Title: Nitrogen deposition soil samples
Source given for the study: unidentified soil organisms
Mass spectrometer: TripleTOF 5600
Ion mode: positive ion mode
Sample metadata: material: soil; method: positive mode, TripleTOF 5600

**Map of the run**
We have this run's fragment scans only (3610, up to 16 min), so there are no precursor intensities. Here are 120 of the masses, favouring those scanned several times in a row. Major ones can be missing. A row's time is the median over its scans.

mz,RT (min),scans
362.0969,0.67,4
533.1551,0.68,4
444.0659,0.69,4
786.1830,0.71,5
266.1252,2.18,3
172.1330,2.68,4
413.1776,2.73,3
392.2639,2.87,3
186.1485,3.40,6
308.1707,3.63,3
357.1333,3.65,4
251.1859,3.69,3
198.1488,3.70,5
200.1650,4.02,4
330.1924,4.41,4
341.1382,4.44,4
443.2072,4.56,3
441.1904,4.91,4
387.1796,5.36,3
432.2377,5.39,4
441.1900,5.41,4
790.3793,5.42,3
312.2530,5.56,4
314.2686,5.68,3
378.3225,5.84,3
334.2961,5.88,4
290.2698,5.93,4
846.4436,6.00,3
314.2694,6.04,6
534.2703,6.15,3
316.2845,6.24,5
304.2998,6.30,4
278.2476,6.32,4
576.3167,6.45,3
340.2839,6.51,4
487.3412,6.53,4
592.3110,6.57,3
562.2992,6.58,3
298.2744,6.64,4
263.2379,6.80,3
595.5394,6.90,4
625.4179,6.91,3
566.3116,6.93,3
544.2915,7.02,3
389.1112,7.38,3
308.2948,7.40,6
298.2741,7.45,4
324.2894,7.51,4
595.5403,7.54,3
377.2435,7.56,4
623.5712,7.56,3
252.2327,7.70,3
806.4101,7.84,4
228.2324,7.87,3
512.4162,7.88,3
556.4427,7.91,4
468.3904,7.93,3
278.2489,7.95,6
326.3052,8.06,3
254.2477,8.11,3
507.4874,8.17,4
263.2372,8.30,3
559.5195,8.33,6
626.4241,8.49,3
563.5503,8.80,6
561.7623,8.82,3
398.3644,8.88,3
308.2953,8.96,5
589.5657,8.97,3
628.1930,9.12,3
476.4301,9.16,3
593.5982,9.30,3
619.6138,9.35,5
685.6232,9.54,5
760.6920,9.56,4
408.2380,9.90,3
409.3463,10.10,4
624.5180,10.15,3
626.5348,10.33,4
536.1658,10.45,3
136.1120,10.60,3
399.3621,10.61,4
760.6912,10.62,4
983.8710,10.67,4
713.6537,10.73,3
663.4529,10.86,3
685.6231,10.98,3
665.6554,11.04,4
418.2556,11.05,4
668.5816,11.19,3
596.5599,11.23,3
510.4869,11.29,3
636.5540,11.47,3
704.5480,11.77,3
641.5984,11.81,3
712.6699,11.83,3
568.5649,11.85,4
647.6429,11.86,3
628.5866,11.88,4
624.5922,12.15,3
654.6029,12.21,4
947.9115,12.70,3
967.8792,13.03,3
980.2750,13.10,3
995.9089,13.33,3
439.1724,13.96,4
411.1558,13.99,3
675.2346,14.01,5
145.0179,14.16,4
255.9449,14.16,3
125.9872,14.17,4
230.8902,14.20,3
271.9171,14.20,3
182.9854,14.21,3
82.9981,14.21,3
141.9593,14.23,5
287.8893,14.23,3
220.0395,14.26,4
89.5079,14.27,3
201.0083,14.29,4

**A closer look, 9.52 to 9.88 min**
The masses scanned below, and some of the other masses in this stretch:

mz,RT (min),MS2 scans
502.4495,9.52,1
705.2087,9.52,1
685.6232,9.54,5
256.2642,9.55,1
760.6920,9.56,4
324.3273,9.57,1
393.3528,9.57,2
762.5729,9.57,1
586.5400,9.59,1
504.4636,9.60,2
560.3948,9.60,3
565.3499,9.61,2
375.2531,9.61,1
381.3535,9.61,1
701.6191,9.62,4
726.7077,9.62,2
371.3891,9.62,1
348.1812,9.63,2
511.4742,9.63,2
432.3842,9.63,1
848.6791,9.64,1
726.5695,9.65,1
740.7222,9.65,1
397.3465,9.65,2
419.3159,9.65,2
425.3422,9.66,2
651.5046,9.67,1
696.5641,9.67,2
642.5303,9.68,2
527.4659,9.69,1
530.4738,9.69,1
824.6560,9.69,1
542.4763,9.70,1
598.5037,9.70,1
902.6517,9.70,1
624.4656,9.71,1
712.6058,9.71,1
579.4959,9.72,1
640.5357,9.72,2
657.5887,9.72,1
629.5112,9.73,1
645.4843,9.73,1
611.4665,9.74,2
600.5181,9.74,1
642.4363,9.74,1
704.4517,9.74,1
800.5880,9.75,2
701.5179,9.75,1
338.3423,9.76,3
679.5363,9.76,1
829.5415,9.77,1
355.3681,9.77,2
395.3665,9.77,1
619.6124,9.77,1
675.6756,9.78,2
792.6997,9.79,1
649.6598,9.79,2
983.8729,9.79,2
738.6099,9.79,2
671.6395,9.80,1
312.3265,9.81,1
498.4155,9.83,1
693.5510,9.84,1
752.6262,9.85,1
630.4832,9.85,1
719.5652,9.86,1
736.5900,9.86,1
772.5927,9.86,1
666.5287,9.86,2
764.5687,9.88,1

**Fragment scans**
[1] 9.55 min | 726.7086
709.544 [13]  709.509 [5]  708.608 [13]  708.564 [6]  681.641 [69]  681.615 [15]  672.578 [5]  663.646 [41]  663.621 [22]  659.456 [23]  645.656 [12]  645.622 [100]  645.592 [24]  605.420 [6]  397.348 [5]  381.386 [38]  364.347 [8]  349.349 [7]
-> Tentative composition C44H92N3O4+. Another ion of the same compound would help confirm this.

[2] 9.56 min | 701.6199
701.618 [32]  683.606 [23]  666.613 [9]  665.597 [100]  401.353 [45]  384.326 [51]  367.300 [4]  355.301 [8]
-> [M+H]+ of C44H80N2O4; a weak lead is CCCCCCC(O)CCCCCCCCCCC(=O)NCc1cccc(CNC(=O)CCCCCCCCCCC(O)CCCCCC)c1 or something close to it.
Fragment ions:
m/z 355.301 C25H39O+
m/z 367.300 C26H39O+
m/z 384.326 C26H42NO+
m/z 401.353 C26H45N2O+
m/z 665.597 C44H77N2O2+ (loss of 2 H2O)
m/z 683.606 C44H79N2O3+ (loss of H2O)
m/z 701.618 C44H81N2O4+ (precursor)

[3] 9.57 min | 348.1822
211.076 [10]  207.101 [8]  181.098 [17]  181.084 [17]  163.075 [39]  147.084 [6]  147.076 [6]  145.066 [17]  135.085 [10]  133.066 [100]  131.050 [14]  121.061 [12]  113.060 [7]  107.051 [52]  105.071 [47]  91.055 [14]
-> Likely formula C19H22O5 ([M+NH4]+, ion C19H26NO5+).
Candidates for C19H22O5 [M+NH4]+, with the chance of each:
OCC(O)COc1ccc(Cc2ccc(OCC3CO3)cc2)cc1 (0.14)
OCC(O)COc1ccccc1Cc1ccccc1OCC1CO1 (0.06)
OCC(O)COc1ccccc1Cc1ccc(OCC2CO2)cc1 (0.05)
none of these (0.75)
Fragment ions:
m/z 91.055 C7H7+
m/z 105.071 C8H9+
m/z 113.060 C6H9O2+
m/z 131.050 C9H7O+
m/z 133.066 C9H9O+
m/z 145.066 C10H9O+
m/z 163.075 C10H11O2+ (loss of C9H15NO3)
m/z 207.101 C12H15O3+ (loss of C7H11NO2)

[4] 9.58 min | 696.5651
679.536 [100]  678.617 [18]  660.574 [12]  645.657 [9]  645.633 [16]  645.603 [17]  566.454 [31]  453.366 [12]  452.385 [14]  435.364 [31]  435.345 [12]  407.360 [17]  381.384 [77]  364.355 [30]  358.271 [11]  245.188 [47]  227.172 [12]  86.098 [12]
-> Likely formula C38H70N4O6 ([M+NH4]+, ion C38H74N5O6+). This scan alone may not settle the call.
Candidates for C38H70N4O6 [M+NH4]+, with the chance of each:
CCCCCCCCCCCC1CC(=O)NC(CC(C)C)C(=O)NC(CC(C)C)C(=O)NC(CC(C)C)C(=O)NC(CC(C)C)C(=O)O1 (in silico) (0.07)
CC(C)CCCCCCCCC1CC(=O)NC(CC(C)C)C(=O)NC(CC(C)C)C(=O)NC(CC(C)C)C(=O)NC(CC(C)C)C(=O)O1 (in silico) (0.03)
none of these (0.90)
Fragment ions:
m/z 364.355 C24H46NO+
m/z 381.384 C24H49N2O+
m/z 435.364 C24H51O6+
m/z 452.385 C26H50N3O3+
m/z 679.536 C38H71N4O6+ (loss of NH3)

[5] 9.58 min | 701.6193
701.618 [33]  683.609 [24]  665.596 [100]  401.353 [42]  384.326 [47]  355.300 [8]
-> [M+H]+ of C44H80N2O4; a weak lead is CCCCCCC(O)CCCCCCCCCCC(=O)NCc1cccc(CNC(=O)CCCCCCCCCCC(O)CCCCCC)c1 or something close to it. Likely class: Fatty Acyls.
Fragment ions:
m/z 355.300 C25H39O+
m/z 384.326 C26H42NO+
m/z 401.353 C26H45N2O+
m/z 665.596 C44H77N2O2+ (loss of 2 H2O)
m/z 683.609 C44H79N2O3+ (loss of H2O)
m/z 701.618 C44H81N2O4+ (precursor)

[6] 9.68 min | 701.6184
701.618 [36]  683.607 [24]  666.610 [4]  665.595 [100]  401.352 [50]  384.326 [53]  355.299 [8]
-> [M+H]+ of C44H80N2O4; a weak lead is CCCCCCC(O)CCCCCCCCCCC(=O)NCc1cccc(CNC(=O)CCCCCCCCCCC(O)CCCCCC)c1 or something close to it.
Fragment ions:
m/z 355.299 C25H39O+
m/z 384.326 C26H42NO+
m/z 401.352 C26H45N2O+
m/z 665.595 C44H77N2O2+ (loss of 2 H2O)
m/z 683.607 C44H79N2O3+ (loss of H2O)
m/z 701.618 C44H81N2O4+ (precursor)

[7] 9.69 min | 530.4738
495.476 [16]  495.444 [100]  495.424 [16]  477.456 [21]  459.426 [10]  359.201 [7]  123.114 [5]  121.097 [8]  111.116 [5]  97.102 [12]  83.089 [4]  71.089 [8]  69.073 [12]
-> Ranked ion formulas (unconfirmed): C31H64NO5+, score 0.12. Fragments with one fitting formula: 111.116 C8H15+, 97.102 C7H13+.

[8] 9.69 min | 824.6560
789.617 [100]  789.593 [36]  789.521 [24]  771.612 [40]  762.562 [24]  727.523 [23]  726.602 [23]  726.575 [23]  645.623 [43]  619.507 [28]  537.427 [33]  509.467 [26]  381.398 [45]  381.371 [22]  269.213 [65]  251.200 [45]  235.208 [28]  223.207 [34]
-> Losses from the precursor: H2O + NH3 to 789.617.

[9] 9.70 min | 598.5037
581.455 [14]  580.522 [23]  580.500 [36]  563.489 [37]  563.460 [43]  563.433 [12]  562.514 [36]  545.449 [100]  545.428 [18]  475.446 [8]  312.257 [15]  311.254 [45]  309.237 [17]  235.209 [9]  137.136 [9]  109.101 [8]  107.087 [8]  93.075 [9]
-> Tentative composition C35H68NO6+. Some main peaks are unassigned, so the spectrum may be mixed.

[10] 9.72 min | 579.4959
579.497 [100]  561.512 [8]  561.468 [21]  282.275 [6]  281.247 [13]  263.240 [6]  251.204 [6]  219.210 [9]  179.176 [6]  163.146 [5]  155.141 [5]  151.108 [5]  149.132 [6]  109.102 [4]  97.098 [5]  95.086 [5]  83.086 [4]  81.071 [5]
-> Tentative composition C36H67O5+. This scan alone may not settle the call.

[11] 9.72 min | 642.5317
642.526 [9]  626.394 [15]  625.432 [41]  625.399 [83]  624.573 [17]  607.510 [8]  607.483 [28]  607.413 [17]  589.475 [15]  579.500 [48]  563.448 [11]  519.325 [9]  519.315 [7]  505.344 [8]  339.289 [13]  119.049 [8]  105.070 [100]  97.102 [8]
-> Tentative composition C37H72NO7+.

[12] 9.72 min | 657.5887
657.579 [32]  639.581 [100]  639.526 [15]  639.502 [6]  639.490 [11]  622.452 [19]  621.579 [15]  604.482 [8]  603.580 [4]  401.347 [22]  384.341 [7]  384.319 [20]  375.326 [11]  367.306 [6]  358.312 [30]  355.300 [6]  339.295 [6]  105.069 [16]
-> Likely formula C42H76N2O3 ([M+H]+, ion C42H77N2O3+). This scan alone may not settle the call.
Fragment ions:
m/z 105.069 C8H9+
m/z 355.300 C25H39O+
m/z 358.312 C24H40NO+
m/z 375.326 C25H43O2+
m/z 603.580 C39H75N2O2+ (loss of C3H2O)
m/z 639.581 C42H75N2O2+ (loss of H2O)

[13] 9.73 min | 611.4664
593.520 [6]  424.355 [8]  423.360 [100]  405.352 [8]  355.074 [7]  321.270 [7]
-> Tentative composition C39H63O5+.
Fragment ions:
m/z 405.352 C30H45+
m/z 423.360 C30H47O+ (loss of C9H16O4)

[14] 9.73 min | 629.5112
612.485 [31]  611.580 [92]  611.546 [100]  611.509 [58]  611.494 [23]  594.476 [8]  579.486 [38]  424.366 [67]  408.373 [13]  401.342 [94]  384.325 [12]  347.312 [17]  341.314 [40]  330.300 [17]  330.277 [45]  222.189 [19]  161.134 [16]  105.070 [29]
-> Losses from the precursor: NH3 to 612.485. Fragments with one fitting formula: 105.070 C8H9+.

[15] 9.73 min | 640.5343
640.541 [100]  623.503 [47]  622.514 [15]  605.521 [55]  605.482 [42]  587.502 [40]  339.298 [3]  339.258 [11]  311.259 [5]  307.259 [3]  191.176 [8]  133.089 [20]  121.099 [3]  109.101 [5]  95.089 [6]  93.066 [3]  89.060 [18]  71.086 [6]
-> Tentative composition C34H74NO9+. This spectrum alone may not be enough to confirm it.

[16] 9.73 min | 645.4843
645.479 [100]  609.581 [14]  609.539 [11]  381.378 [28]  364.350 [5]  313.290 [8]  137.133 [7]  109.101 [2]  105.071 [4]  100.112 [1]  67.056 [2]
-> Fragments with one fitting formula: 137.133 C10H17+, 109.101 C8H13+, 100.112 C6H14N+.

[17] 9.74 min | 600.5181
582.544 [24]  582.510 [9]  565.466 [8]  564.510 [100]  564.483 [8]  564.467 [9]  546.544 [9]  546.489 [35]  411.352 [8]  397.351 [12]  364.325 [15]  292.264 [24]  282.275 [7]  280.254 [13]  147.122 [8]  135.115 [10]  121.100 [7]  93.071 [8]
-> Losses from the precursor: 3 H2O to 546.489. Fragments with one fitting formula: 93.071 C7H9+.

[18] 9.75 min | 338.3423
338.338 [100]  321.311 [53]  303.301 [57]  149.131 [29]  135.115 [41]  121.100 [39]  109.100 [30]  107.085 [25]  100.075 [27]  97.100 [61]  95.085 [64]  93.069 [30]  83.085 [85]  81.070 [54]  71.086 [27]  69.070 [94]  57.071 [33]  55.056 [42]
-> Ranked ion formulas (unconfirmed): C22H44NO+, score 0.68. The first would be C22H43NO as [M+H]+. Under C22H44NO+: fragment formulas: 121.100 C9H13+, 109.100 C8H13+, 107.085 C8H11+, 100.075 C5H10NO+, 97.100 C7H13+, 95.085 C7H11+, 93.069 C7H9+, 83.085 C6H11+, 81.070 C6H9+, 71.086 C5H11+, 69.070 C5H9+, 57.071 C4H9+, 55.056 C4H7+.

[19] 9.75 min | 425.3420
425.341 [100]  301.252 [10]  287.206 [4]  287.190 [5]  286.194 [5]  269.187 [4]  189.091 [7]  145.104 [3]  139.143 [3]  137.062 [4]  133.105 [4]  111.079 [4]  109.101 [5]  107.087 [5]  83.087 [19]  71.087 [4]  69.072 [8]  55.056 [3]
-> Tentative composition C29H45O2+.
Candidates for C29H44O2 [M+H]+, with the chance of each:
CCC(C=CC(C)C1CCC2C3=C(CCC21C)C1(C)CCC(O)CC1=CC3=O)C(C)C (0.09)
CC(C)=CCCC(=O)C1(CC=C(C)CCC=C(C)C)CC(CC=C(C)C)C(C)=CC1=O (0.04)
none of these (0.87)
Fragment ions:
m/z 71.087 C5H11+
m/z 83.087 C6H11+
m/z 107.087 C8H11+
m/z 109.101 C8H13+
m/z 111.079 C7H11O+
m/z 189.091 C12H13O2+
m/z 301.252 C21H33O+ (loss of C8H12O)
m/z 425.341 C29H45O2+ (precursor)

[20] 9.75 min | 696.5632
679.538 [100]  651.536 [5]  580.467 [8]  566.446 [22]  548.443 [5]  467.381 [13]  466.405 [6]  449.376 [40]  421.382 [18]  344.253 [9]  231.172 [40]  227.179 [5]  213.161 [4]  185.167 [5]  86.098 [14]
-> Likely formula C38H70N4O6 ([M+NH4]+, ion C38H74N5O6+).
Fragment ions:
m/z 213.161 C11H21N2O2+
m/z 227.179 C17H23+
m/z 231.172 C11H23N2O3+
m/z 344.253 C17H34N3O4+
m/z 421.382 C26H49N2O2+
m/z 449.376 C27H49N2O3+
m/z 580.467 C33H62N3O5+ (loss of C5H12N2O)
m/z 679.538 C38H71N4O6+ (loss of NH3)

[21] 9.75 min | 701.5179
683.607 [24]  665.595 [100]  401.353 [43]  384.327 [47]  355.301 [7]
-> Ion formula C38H70N4NaO6+; adduct and structure open. Another ion of the same compound would help confirm this.

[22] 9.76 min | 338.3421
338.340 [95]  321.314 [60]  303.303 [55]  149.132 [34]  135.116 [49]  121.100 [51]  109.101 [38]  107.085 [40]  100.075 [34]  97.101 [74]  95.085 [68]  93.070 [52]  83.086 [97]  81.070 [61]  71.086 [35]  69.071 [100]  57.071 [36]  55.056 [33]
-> Ion formula C22H44NO+; adduct and structure open.
Fragment ions:
m/z 57.071 C4H9+
m/z 69.071 C5H9+
m/z 71.086 C5H11+
m/z 81.070 C6H9+
m/z 83.086 C6H11+
m/z 93.070 C7H9+
m/z 95.085 C7H11+
m/z 97.101 C7H13+
m/z 100.075 C5H10NO+
m/z 107.085 C8H11+
m/z 109.101 C8H13+
m/z 121.100 C9H13+
m/z 135.116 C10H15+
m/z 149.132 C11H17+
m/z 303.303 C22H39+ (loss of H2O + NH3)
m/z 321.314 C22H41O+ (loss of NH3)
m/z 338.340 C22H44NO+ (precursor)

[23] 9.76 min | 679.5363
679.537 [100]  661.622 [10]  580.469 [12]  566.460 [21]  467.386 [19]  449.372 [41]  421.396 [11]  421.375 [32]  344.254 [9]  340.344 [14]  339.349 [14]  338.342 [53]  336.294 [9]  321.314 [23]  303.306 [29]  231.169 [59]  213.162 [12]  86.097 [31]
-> Likely formula C38H70N4O6 ([M+H]+, ion C38H71N4O6+). This scan alone may not settle the call.
Fragment ions:
m/z 86.097 C5H12N+
m/z 213.162 C16H21+
m/z 231.169 C11H23N2O3+
m/z 303.306 C22H39+
m/z 321.314 C22H41O+
m/z 338.342 C22H44NO+
m/z 339.349 C20H43N4+
m/z 344.254 C17H34N3O4+
m/z 421.375 C21H49N4O4+
m/z 467.386 C27H51N2O4+
m/z 566.460 C37H60NO3+
m/z 580.469 C33H62N3O5+ (loss of C5H9NO)
m/z 679.537 C38H71N4O6+ (precursor)

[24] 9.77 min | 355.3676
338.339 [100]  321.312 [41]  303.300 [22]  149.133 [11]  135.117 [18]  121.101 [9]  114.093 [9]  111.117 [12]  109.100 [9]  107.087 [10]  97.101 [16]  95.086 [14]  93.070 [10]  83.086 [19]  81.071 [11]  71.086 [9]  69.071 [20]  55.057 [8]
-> Tentative composition C22H47N2O+.
Fragment ions:
m/z 69.071 C5H9+
m/z 71.086 C5H11+
m/z 81.071 C6H9+
m/z 83.086 C6H11+
m/z 93.070 C7H9+
m/z 95.086 C7H11+
m/z 97.101 C7H13+
m/z 109.100 C8H13+
m/z 111.117 C8H15+
m/z 114.093 C6H12NO+
m/z 121.101 C9H13+
m/z 135.117 C10H15+
m/z 149.133 C11H17+
m/z 338.339 C22H44NO+ (loss of NH3)

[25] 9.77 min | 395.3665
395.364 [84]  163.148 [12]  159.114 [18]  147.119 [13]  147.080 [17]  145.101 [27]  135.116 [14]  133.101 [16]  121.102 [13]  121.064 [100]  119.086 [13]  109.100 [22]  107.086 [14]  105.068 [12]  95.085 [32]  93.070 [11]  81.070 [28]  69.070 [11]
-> Likely formula C29H50O2 ([M+H-2H2O]+, ion C29H47+). Likely class: Steroids and steroid derivatives. This scan alone may not settle the call.
Fragment ions:
m/z 69.070 C5H9+
m/z 81.070 C6H9+
m/z 93.070 C7H9+
m/z 95.085 C7H11+
m/z 105.068 C8H9+
m/z 107.086 C8H11+
m/z 109.100 C8H13+
m/z 119.086 C9H11+
m/z 121.102 C9H13+
m/z 133.101 C10H13+
m/z 135.116 C10H15+
m/z 145.101 C11H13+
m/z 163.148 C12H19+
m/z 395.364 C29H47+ (precursor)

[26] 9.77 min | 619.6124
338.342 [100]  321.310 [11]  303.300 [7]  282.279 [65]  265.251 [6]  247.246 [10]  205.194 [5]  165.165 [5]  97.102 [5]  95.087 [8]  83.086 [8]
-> Likely formula C40H78N2O2 ([M+H]+, ion C40H79N2O2+).
Fragment ions:
m/z 83.086 C6H11+
m/z 97.102 C7H13+
m/z 165.165 C12H21+
m/z 205.194 C15H25+
m/z 265.251 C18H33O+
m/z 282.279 C18H36NO+
m/z 303.300 C17H39N2O2+
m/z 338.342 C22H44NO+

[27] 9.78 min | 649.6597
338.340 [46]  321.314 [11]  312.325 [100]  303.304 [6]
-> Tentative composition C42H85N2O2+.
Fragment ions:
m/z 303.304 C22H39+
m/z 312.325 C20H42NO+
m/z 321.314 C22H41O+
m/z 338.340 C22H44NO+

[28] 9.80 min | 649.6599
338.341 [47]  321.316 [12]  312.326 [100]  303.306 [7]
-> Tentative composition C42H85N2O2+.
Fragment ions:
m/z 303.306 C22H39+
m/z 312.326 C20H42NO+
m/z 321.316 C22H41O+
m/z 338.341 C22H44NO+

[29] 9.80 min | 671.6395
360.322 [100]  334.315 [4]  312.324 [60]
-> Tentative composition C42H84N2NaO2+.
Candidates for C42H84N2O2 [M+Na]+, with the chance of each:
N-[1-(icosanoylamino)ethyl]icosanamide, CCCCCCCCCCCCCCCCCCCC(=O)NC(C)NC(=O)CCCCCCCCCCCCCCCCCCC (0.46)
none of these (0.54)
Fragment ions:
m/z 312.324 C20H42NO+
m/z 360.322 C22H43NNaO+

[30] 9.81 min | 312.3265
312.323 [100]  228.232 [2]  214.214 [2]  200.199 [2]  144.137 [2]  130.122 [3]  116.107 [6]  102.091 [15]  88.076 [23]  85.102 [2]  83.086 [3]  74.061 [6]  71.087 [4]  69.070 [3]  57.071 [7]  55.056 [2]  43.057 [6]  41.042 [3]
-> [M+H]+ of C20H41NO; a weak lead is Icosanamide, CCCCCCCCCCCCCCCCCCCC(N)=O or something close to it. Likely class: Fatty Acyls.
Candidates for C20H41NO [M+H]+, with the chance of each:
Icosanamide, CCCCCCCCCCCCCCCCCCCC(N)=O (0.35)
none of these (0.65)
Fragment ions:
m/z 57.071 C4H9+
m/z 69.070 C5H9+
m/z 71.087 C5H11+
m/z 74.061 C3H8NO+
m/z 83.086 C6H11+
m/z 85.102 C6H13+
m/z 88.076 C4H10NO+
m/z 102.091 C5H12NO+
m/z 116.107 C6H14NO+ (loss of C14H28)
m/z 130.122 C7H16NO+ (loss of C13H26)
m/z 144.137 C8H18NO+ (loss of C12H24)
m/z 228.232 C14H30NO+ (loss of C6H12)
m/z 312.323 C20H42NO+ (precursor)

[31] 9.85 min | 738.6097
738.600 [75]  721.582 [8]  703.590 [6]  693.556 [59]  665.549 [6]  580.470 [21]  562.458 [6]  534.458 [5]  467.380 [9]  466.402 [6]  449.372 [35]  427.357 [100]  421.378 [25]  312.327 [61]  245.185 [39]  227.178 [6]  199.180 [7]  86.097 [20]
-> Losses from the precursor: C2H7N to 693.556. Fragments with one fitting formula: 86.097 C5H12N+. Commonly read as 86.097 (leucine or isoleucine immonium), though other structures fit.

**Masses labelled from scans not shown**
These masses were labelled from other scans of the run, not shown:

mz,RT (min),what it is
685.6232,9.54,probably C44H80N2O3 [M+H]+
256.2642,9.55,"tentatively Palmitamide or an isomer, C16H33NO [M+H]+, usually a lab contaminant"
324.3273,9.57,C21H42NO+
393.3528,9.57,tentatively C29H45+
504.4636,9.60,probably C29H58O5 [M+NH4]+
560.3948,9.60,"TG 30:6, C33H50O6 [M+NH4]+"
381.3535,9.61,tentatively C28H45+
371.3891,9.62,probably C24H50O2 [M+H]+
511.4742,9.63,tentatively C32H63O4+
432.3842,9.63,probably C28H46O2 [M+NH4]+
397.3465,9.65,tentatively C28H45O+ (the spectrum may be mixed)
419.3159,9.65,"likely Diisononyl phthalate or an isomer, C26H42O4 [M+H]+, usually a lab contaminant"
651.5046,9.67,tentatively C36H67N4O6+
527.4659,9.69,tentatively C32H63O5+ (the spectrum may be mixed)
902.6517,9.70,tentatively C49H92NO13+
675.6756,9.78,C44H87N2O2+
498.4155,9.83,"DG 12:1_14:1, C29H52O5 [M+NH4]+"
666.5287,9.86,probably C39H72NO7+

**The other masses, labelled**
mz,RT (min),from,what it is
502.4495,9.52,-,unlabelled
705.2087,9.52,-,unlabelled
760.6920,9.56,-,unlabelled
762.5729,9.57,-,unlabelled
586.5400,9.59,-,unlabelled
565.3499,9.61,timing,probably [M+Na]+ of the molecule that gives 560.3948 (TG 30:6)
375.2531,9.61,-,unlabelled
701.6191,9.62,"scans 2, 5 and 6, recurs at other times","tentatively CCCCCCC(O)CCCCCCCCCCC(=O)NCc1cccc(CNC(=O)CCCCCCCCCCC(O)CCCCCC)c1 or an isomer, C44H80N2O4 [M+H]+, usually a lab contaminant (perhaps background, or a peak's tail)"
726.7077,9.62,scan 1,tentatively C44H92N3O4+
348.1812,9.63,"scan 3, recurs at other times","probably C19H22O5 [M+NH4]+ (perhaps background, or a peak's tail)"
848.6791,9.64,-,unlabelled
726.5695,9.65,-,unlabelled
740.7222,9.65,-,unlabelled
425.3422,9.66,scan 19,tentatively C29H45O2+
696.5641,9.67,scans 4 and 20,probably C38H70N4O6 [M+NH4]+
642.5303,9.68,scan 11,tentatively C37H72NO7+
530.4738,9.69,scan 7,unlabelled
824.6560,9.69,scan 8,unlabelled
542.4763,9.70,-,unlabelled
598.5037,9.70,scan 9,tentatively C35H68NO6+ (the spectrum may be mixed)
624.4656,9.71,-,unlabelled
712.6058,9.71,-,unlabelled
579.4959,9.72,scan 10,tentatively C36H67O5+
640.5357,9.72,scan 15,tentatively C34H74NO9+
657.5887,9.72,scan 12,probably C42H76N2O3 [M+H]+
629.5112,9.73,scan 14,unlabelled
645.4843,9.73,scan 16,unlabelled
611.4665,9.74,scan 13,tentatively C39H63O5+
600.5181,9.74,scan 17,unlabelled
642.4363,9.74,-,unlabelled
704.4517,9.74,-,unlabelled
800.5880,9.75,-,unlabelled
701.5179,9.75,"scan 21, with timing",probably [M+Na]+ of the molecule that gives 679.5363 (C38H70N4O6)
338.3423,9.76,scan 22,C22H44NO+
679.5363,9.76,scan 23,probably C38H70N4O6 [M+H]+
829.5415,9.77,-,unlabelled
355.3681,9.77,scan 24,tentatively C22H47N2O+
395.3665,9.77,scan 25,probably C29H50O2 [M+H-2H2O]+
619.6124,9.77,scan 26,probably C40H78N2O2 [M+H]+
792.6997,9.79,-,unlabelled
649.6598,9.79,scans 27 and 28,tentatively C42H85N2O2+
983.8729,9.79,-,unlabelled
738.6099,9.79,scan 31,unlabelled
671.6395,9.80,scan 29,tentatively C42H84N2NaO2+
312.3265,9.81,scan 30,"tentatively Icosanamide or an isomer, C20H41NO [M+H]+"
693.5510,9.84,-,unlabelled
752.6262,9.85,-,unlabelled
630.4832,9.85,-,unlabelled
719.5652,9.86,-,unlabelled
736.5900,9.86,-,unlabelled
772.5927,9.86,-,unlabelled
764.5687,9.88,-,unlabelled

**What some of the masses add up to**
- At 9.60 min, 2 masses probably come from one molecule, TG 30:6 (C33H50O6): 560.3948 [M+NH4]+ and 565.3499 [M+Na]+.
- At 9.76 min, 2 masses probably come from one molecule, C38H70N4O6: 679.5363 [M+H]+ and 701.5179 [M+Na]+.